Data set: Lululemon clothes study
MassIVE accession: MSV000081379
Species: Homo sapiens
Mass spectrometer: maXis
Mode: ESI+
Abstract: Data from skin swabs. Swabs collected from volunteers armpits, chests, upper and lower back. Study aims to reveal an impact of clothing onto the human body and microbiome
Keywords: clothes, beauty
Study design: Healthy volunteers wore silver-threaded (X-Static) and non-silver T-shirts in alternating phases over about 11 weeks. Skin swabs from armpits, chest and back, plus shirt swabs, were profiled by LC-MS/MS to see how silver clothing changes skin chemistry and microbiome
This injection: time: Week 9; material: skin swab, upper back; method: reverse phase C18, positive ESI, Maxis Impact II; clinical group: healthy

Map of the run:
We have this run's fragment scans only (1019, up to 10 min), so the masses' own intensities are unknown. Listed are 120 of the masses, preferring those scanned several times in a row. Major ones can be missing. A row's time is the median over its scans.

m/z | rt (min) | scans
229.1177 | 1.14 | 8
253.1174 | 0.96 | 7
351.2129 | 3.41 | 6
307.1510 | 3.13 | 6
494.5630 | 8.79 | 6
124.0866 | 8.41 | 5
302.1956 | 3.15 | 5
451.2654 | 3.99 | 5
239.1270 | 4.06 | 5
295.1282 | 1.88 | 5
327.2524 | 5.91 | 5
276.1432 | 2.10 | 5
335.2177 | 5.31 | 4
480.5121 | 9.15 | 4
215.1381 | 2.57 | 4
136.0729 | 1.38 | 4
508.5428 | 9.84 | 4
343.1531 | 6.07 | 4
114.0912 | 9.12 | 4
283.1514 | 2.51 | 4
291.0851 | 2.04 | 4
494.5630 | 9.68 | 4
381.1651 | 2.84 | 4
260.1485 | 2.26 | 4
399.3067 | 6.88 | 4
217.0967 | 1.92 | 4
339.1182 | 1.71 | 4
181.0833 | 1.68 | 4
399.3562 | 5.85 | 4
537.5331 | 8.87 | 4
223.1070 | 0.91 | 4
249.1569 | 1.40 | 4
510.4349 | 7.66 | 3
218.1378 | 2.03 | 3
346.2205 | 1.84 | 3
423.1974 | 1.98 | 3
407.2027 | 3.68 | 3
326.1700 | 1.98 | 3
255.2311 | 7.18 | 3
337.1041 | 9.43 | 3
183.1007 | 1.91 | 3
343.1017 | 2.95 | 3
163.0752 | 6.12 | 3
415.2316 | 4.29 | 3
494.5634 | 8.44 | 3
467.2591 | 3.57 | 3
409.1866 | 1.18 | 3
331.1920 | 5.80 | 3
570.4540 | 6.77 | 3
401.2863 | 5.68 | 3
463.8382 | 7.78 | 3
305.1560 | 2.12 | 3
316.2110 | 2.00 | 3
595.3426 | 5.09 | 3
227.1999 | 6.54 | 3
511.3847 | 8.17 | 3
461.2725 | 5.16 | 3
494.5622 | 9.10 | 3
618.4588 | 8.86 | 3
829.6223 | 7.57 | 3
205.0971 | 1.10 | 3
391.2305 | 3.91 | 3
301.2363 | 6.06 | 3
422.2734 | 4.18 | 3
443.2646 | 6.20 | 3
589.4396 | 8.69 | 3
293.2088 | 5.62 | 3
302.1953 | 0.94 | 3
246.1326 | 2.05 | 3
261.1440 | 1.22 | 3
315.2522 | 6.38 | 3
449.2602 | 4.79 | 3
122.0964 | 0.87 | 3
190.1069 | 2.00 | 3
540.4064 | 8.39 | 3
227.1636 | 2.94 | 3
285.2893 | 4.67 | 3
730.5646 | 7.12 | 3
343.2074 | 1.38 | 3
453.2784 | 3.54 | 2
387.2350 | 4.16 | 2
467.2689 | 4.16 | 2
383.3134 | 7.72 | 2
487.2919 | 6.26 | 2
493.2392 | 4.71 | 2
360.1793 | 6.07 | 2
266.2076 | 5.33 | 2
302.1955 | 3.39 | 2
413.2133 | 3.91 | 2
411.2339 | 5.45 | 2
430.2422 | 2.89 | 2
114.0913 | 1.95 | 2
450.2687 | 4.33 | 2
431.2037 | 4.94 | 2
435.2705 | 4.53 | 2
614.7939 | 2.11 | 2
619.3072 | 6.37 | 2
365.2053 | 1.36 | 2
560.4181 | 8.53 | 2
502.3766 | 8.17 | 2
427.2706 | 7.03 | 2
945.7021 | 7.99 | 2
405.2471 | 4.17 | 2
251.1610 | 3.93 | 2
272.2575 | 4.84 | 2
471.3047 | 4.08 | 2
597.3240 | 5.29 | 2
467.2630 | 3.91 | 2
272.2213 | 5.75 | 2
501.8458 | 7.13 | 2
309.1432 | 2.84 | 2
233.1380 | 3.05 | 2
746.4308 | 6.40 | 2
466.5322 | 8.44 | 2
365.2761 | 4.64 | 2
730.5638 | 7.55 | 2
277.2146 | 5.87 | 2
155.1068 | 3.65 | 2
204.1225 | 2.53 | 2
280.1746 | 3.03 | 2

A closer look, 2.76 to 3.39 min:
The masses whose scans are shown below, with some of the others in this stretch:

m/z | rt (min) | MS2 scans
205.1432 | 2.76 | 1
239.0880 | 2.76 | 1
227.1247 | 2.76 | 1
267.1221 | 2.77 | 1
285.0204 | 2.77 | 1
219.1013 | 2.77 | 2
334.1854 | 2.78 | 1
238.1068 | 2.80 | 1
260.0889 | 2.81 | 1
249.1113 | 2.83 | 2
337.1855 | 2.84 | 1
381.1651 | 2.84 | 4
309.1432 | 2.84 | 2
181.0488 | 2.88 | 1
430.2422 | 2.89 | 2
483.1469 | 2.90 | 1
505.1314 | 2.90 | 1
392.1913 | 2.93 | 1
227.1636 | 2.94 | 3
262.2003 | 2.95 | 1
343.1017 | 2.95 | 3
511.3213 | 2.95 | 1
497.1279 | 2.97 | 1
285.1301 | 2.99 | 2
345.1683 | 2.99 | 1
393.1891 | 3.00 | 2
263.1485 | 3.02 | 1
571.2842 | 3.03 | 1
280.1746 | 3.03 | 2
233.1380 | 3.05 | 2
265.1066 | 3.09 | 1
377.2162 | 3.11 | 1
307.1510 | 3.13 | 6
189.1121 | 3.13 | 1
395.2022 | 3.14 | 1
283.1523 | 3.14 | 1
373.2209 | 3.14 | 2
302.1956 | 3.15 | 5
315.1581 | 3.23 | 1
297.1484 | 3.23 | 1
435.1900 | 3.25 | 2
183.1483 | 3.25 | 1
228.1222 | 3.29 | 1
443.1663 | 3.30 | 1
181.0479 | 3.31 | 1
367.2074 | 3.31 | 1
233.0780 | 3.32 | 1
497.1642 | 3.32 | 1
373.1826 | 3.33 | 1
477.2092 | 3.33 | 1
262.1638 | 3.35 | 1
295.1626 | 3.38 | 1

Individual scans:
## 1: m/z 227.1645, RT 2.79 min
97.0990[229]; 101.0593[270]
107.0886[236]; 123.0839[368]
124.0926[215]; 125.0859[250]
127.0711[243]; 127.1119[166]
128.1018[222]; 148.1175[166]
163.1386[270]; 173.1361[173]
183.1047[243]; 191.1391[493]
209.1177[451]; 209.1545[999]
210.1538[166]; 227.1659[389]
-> Tentative composition C13H23O3+. Much of the strong signal is not assigned to this ion.

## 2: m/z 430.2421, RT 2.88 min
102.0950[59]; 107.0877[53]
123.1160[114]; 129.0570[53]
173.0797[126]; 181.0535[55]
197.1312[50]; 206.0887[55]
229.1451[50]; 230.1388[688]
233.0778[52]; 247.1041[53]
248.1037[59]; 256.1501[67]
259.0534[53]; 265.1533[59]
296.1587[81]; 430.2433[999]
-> [M+H]+ of C21H35NO8; best candidate, uncertain: COC(=O)CCC(=O)OCCN1C(C)(C)CC(OC(=O)CCC(=O)OC)CC1(C)C. A better scan would help confirm this.
Candidates for C21H35NO8 [M+H]+, with the chance of each:
- 56% COC(=O)CCC(=O)OCCN1C(C)(C)CC(OC(=O)CCC(=O)OC)CC1(C)C
- 44% not listed
Peak assignments:
- 430.2433 C21H36NO8+ precursor
- 230.1388 C11H20NO4+
- 229.1451 C12H21O4+
- 197.1312 C15H17+
- 173.0797 C8H13O4+
- 123.1160 C9H15+

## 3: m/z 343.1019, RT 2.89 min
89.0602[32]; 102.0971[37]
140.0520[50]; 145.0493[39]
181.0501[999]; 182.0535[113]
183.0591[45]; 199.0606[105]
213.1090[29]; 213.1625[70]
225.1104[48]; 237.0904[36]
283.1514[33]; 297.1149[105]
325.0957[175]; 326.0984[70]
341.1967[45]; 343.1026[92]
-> Tentative composition C15H19O9+.
Peak assignments:
- 343.1026 C15H19O9+ precursor
- 325.0957 C15H17O8+
- 225.1104 C12H17O4+
- 199.0606 C9H11O5+
- 181.0501 C9H9O4+

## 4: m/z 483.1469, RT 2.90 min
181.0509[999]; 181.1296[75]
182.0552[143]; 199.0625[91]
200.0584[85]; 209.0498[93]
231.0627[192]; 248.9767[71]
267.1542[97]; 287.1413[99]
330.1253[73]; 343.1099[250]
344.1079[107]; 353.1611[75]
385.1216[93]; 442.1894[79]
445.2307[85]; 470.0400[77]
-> Ion C22H27O12+, likely [M+H]+ of C22H26O12; structure open. A better scan would help confirm this.
Candidates for C22H26O12 [M+H]+, with the chance of each:
- 16% 4-Hydroxy-2-methoxyphenol 1-O-(6-O-syringoyl)glucoside, COc1cc(O)ccc1OC1OC(COC(=O)c2cc(OC)c(O)c(OC)c2)C(O)C(O)C1O
- 9% COc1cc(OC2OC(COC(=O)c3cc(OC)c(O)c(OC)c3)C(O)C(O)C2O)ccc1O
- 75% not listed
Peak assignments:
- 353.1611 C18H25O7+
- 231.0627 C13H11O4+
- 199.0625 C9H11O5+
- 181.0509 C9H9O4+

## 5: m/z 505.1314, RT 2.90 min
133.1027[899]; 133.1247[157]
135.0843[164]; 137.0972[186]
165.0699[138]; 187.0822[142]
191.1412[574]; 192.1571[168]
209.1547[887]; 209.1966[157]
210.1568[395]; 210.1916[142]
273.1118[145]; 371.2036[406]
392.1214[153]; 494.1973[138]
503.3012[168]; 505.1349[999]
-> Appears at about the same time as scan 4, and together they fit one molecule, C22H26O12, as [M+H]+ there and [M+Na]+ here. The ion is then C22H26NaO12+.

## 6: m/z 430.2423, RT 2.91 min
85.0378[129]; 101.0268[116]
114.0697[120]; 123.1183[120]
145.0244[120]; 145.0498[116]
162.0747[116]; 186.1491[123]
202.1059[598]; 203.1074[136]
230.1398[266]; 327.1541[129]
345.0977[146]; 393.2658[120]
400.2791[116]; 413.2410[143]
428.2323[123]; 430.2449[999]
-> Likely COC(=O)CCC(=O)OCCN1C(C)(C)CC(OC(=O)CCC(=O)OC)CC1(C)C (C21H35NO8, [M+H]+). A better scan would help confirm this.
Candidates for C21H35NO8 [M+H]+, with the chance of each:
- 71% COC(=O)CCC(=O)OCCN1C(C)(C)CC(OC(=O)CCC(=O)OC)CC1(C)C
- 29% not listed
Peak assignments:
- 430.2449 C21H36NO8+ precursor
- 230.1398 C11H20NO4+
- 202.1059 C9H16NO4+
- 186.1491 C10H20NO2+
- 162.0747 C6H12NO4+
- 145.0498 C6H9O4+ (*COC(=O)CCC(=O)OC)
- 123.1183 C9H15+

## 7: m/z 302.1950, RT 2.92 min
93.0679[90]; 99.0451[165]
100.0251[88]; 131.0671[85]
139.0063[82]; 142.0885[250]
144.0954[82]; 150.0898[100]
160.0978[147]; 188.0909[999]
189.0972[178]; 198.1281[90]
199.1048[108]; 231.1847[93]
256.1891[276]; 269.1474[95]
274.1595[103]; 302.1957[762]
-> Tentative composition C15H28NO5+. A better scan would help confirm this.
Peak assignments:
- 302.1957 C15H28NO5+ precursor
- 256.1891 C14H26NO3+
- 198.1281 C14H16N+
- 188.0909 C8H14NO4+
- 160.0978 C7H14NO3+
- 150.0898 C9H12NO+
- 99.0451 C5H7O2+

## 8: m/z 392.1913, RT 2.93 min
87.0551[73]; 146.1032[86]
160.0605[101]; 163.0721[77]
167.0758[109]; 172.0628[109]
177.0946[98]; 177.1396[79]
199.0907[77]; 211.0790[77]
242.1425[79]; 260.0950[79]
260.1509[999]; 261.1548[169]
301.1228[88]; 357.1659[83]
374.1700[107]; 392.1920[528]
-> Ion C18H26N5O5+, likely [M+H]+ of C18H25N5O5; structure open. Class: Purine nucleosides. A better scan would help confirm this.
Candidates for C18H25N5O5 [M+H]+, with the chance of each:
- 17% CCCCCC(O)c1cnc2c3ncn(C4OC(CO)C(O)C4O)c3ncn12 (in silico)
- 10% CCCCCC(O)C#Cc1nc(N)c2ncn(C3OC(CO)C(O)C3O)c2n1
- 73% not listed
Peak assignments:
- 392.1920 C18H26N5O5+ precursor
- 260.1509 C13H18N5O+
- 260.0950 C15H10N5+
- 242.1425 C13H16N5+
- 177.1396 C11H17N2+
- 172.0628 C8H6N5+
- 163.0721 C5H11N2O4+
- 87.0551 C3H7N2O+

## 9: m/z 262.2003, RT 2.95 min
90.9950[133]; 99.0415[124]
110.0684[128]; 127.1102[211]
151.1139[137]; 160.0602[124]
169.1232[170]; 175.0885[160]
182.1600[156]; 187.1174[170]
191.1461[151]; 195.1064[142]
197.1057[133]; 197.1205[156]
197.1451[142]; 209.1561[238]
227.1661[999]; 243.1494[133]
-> Tentative composition C13H28NO4+. Much of the strong signal is not assigned to this ion.

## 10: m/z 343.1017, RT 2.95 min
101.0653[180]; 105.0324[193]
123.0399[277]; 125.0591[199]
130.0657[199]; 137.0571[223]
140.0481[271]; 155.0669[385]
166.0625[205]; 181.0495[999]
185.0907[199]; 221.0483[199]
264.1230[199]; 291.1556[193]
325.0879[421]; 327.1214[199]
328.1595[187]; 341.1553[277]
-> Tentative composition C15H19O9+. A better scan would help confirm this. Much of the strong signal is not assigned to this ion.

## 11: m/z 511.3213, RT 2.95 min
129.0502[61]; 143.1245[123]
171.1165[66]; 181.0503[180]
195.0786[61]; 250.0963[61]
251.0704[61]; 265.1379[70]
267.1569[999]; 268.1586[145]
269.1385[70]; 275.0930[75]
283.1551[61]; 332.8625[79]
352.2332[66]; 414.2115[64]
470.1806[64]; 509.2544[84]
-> Ion formula C26H48NaO8+; adduct and structure open. A better scan would help confirm this.
Peak assignments:
- 181.0503 C9H9O4+

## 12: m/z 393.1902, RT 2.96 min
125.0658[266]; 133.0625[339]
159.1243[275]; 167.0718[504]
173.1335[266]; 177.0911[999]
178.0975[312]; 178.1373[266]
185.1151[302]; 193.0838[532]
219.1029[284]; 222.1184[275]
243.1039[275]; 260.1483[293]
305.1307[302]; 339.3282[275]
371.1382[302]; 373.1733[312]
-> Tentative composition C19H30NaO7+. This ion alone may not settle the call.

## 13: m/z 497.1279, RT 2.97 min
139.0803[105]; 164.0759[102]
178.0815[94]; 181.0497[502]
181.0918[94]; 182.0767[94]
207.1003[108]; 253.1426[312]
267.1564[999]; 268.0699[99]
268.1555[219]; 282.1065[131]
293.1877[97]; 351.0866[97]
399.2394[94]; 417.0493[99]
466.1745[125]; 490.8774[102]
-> Tentative composition C22H25O13+. A better scan would help confirm this. Much of the strong signal is not assigned to this ion.

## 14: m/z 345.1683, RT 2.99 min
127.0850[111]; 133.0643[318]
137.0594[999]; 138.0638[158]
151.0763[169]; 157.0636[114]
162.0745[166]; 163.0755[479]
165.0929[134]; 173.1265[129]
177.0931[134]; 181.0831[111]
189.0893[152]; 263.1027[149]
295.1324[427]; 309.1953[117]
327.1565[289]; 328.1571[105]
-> Ion formula C20H25O5+; adduct and structure open.
Candidates, with the chance of each:
- 24% Secoisolariciresinol, COc1cc(CC(CO)C(CO)Cc2ccc(O)c(OC)c2)ccc1O as [M+H-H2O]+
- 7% 3,4-Divanillyltetrahydrofuran, COc1cc(CC2COCC2Cc2ccc(O)c(OC)c2)ccc1O as [M+H]+
- 69% not listed
Peak assignments:
- 327.1565 C20H23O4+
- 295.1324 C19H19O3+
- 189.0893 C12H13O2+
- 177.0931 C11H13O2+
- 165.0929 C10H13O2+
- 163.0755 C10H11O2+
- 157.0636 C11H9O+
- 151.0763 C9H11O2+
- 137.0594 C8H9O2+
- 133.0643 C9H9O+

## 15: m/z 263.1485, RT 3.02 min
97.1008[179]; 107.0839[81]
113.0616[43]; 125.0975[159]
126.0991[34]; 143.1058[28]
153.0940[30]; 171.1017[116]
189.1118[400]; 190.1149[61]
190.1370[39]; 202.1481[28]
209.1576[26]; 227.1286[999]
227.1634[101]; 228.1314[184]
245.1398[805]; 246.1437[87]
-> Tentatively the lipid MG 9:1;O2 (C12H22O6, [M+H]+).
Peak assignments:
- 245.1398 C12H21O5+
- 227.1286 C12H19O4+
- 189.1118 C9H17O4+
- 171.1017 C9H15O3+
- 125.0975 C8H13O+
- 113.0616 C6H9O2+
- 107.0839 C8H11+
- 97.1008 C7H13+

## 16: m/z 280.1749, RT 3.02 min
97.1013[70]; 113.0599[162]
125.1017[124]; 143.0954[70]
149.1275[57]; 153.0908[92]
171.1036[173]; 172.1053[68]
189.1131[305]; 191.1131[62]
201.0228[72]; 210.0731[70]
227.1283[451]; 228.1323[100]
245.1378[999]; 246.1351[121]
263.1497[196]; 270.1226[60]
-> Elutes with scan 15, and the two masses fit one molecule, C12H22O6, as [M+H]+ there and [M+NH4]+ here. So this ion is probably C12H26NO6+.
Peak assignments:
- 263.1497 C12H23O6+
- 246.1351 C11H20NO5+
- 245.1378 C12H21O5+
- 227.1283 C12H19O4+
- 189.1131 C9H17O4+
- 171.1036 C9H15O3+
- 153.0908 C9H13O2+
- 113.0599 C6H9O2+
- 97.1013 C7H13+

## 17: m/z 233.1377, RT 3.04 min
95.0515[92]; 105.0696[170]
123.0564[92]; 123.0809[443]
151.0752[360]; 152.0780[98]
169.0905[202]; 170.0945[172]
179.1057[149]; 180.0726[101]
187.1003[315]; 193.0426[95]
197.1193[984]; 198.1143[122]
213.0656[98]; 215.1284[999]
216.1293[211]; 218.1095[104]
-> Tentative composition C11H21O5+.
Peak assignments:
- 215.1284 C11H19O4+
- 197.1193 C11H17O3+
- 179.1057 C11H15O2+
- 151.0752 C9H11O2+
- 123.0809 C8H11O+
- 105.0696 C8H9+

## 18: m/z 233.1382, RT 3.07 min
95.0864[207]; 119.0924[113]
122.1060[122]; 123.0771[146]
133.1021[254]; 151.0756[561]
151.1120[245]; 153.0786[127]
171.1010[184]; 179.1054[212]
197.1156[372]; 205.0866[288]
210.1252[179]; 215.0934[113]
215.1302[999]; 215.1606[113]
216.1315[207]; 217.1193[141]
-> Tentative composition C11H21O5+. A better scan would help confirm this.
Peak assignments:
- 215.1302 C11H19O4+
- 197.1156 C11H17O3+
- 179.1054 C11H15O2+
- 171.1010 C9H15O3+
- 151.1120 C10H15O+
- 151.0756 C9H11O2+
- 133.1021 C10H13+
- 95.0864 C7H11+

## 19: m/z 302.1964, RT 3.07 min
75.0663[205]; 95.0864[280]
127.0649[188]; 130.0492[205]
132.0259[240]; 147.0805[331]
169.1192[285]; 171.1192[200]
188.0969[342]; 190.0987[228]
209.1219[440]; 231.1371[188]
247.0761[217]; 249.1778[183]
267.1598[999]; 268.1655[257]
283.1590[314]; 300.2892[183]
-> Tentative composition C15H28NO5+.

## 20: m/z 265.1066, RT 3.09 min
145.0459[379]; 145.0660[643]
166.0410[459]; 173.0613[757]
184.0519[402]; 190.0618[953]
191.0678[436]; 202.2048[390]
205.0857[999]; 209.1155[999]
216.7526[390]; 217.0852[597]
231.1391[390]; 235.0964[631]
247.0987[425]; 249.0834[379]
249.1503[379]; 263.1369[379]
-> Ion formula C14H17O5+; adduct and structure open.
Peak assignments:
- 247.0987 C14H15O4+
- 235.0964 C13H15O4+
- 217.0852 C13H13O3+
- 209.1155 C12H17O3+
- 205.0857 C12H13O3+
- 173.0613 C11H9O2+
- 145.0660 C10H9O+

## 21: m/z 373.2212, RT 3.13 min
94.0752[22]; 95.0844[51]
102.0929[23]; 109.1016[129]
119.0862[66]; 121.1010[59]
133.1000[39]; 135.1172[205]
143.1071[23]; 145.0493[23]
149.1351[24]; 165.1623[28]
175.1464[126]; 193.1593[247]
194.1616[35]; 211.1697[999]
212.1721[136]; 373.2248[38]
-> Tentatively CC1=C(CCC(C)OC2OC(CO)C(O)C(O)C2O)C(C)(C)CC(=O)C1 or a related isomer (C19H32O7, [M+H]+). Class: Fatty Acyls.
Peak assignments:
- 373.2248 C19H33O7+ precursor
- 211.1697 C13H23O2+
- 193.1593 C13H21O+
- 175.1464 C13H19+
- 135.1172 C10H15+
- 121.1010 C9H13+
- 119.0862 C9H11+
- 109.1016 C8H13+
- 95.0844 C7H11+

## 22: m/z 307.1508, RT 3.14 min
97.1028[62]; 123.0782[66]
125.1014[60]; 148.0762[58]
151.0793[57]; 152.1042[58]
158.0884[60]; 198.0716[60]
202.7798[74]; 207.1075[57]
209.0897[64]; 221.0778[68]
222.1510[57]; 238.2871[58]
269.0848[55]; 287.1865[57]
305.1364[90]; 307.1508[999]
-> Tentative composition C17H23O5+. A better scan would help confirm this.

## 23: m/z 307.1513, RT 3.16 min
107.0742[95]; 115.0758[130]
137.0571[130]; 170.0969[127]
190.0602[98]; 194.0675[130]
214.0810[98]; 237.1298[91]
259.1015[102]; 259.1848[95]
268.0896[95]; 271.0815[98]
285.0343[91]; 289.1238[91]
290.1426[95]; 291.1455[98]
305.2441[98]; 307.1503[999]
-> Tentative composition C17H23O5+. A better scan would help confirm this.

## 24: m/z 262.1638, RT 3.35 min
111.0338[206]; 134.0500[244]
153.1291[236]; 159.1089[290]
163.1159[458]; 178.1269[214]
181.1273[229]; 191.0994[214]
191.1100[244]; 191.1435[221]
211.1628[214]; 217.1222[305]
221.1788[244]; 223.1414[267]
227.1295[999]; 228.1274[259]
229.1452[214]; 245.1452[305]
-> Tentative composition C12H24NO5+. This ion alone may not settle the call. Much of the strong signal is not assigned to this ion.

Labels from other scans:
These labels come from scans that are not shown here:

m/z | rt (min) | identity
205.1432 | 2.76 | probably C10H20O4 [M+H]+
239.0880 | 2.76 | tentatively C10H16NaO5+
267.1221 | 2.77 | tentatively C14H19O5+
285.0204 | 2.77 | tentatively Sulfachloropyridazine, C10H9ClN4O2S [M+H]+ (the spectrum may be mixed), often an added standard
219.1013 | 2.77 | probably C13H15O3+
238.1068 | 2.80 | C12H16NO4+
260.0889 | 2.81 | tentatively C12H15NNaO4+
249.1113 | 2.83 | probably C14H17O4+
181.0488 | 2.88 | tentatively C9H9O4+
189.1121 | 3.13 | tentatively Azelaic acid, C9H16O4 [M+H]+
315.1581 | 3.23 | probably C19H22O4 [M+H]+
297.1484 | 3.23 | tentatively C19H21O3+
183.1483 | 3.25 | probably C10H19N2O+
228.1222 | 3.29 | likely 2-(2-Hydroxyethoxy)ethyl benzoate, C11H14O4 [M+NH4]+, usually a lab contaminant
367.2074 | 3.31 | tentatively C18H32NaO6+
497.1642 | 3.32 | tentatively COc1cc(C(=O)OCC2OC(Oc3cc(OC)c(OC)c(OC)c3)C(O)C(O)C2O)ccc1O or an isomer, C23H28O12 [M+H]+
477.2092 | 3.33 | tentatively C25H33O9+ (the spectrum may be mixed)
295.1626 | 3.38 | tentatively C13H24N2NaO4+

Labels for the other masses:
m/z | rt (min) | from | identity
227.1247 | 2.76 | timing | probably [M+Na]+ of the molecule that gives 205.1432 (C10H20O4)
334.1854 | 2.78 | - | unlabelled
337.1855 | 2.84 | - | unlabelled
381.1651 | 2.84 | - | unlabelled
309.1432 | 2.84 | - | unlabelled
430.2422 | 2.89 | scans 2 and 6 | likely COC(=O)CCC(=O)OCCN1C(C)(C)CC(OC(=O)CCC(=O)OC)CC1(C)C, C21H35NO8 [M+H]+, usually a lab contaminant
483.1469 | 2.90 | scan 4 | probably C22H26O12 [M+H]+
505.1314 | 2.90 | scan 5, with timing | probably [M+Na]+ of the molecule that gives 483.1469 (C22H26O12)
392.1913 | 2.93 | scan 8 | probably C18H25N5O5 [M+H]+
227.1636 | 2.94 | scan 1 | tentatively C13H23O3+ (the spectrum may be mixed)
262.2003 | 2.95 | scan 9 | tentatively C13H28NO4+ (the spectrum may be mixed)
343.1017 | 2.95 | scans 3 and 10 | tentatively C15H19O9+
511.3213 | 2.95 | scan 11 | probably C26H48NaO8+
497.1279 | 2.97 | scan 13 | tentatively C22H25O13+ (the spectrum may be mixed)
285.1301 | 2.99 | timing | probably [M+Na]+ of the molecule that gives 263.1485 (tentatively MG 9:1;O2)
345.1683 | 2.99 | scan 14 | C20H25O5+
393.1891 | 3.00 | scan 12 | tentatively C19H30NaO7+
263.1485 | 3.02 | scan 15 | tentatively MG 9:1;O2, C12H22O6 [M+H]+
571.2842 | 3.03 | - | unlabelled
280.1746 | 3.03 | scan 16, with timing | probably [M+NH4]+ of the molecule that gives 263.1485 (tentatively MG 9:1;O2)
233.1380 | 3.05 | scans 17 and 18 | tentatively C11H21O5+
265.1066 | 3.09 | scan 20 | C14H17O5+
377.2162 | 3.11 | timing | probably [2M+H]+ of the molecule that gives 189.1121 (tentatively Azelaic acid)
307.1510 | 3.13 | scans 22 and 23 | tentatively C17H23O5+
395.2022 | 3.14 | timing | probably [M+Na]+ of the molecule that gives 373.2209 (C19H32O7)
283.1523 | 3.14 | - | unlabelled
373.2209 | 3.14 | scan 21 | tentatively CC1=C(CCC(C)OC2OC(CO)C(O)C(O)C2O)C(C)(C)CC(=O)C1 or an isomer, C19H32O7 [M+H]+
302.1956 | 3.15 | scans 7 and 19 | tentatively C15H28NO5+
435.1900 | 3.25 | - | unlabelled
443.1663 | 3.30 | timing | probably [2M+Na]+ of the molecule that gives 228.1222 (likely 2-(2-Hydroxyethoxy)ethyl benzoate), usually a lab contaminant
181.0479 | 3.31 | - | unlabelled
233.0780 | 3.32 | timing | probably [M+Na]+ of the molecule that gives 228.1222 (likely 2-(2-Hydroxyethoxy)ethyl benzoate), usually a lab contaminant
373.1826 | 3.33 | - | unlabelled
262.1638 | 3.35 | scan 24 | tentatively C12H24NO5+ (the spectrum may be mixed)

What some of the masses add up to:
- At 2.76 min, 2 masses probably come from one molecule, C10H20O4: 205.1432 [M+H]+ and 227.1247 [M+Na]+.
- At 2.90 min, 2 masses probably come from one molecule, C22H26O12: 483.1469 [M+H]+ and 505.1314 [M+Na]+.
- At 3.02 min, 3 masses probably come from one molecule, tentatively MG 9:1;O2 (C12H22O6): 263.1485 [M+H]+, 285.1301 [M+Na]+ and 280.1746 [M+NH4]+.
- At 3.13 min, 2 masses probably come from one molecule, tentatively Azelaic acid (C9H16O4): 189.1121 [M+H]+ and 377.2162 [2M+H]+.
- At 3.14 min, 2 masses probably come from one molecule, tentatively CC1=C(CCC(C)OC2OC(CO)C(O)C(O)C2O)C(C)(C)CC(=O)C1 or an isomer (C19H32O7): 373.2209 [M+H]+ and 395.2022 [M+Na]+.
- At 3.29 min, 3 masses probably come from one molecule, likely 2-(2-Hydroxyethoxy)ethyl benzoate (C11H14O4), usually a lab contaminant: 228.1222 [M+NH4]+, 233.0780 [M+Na]+ and 443.1663 [2M+Na]+.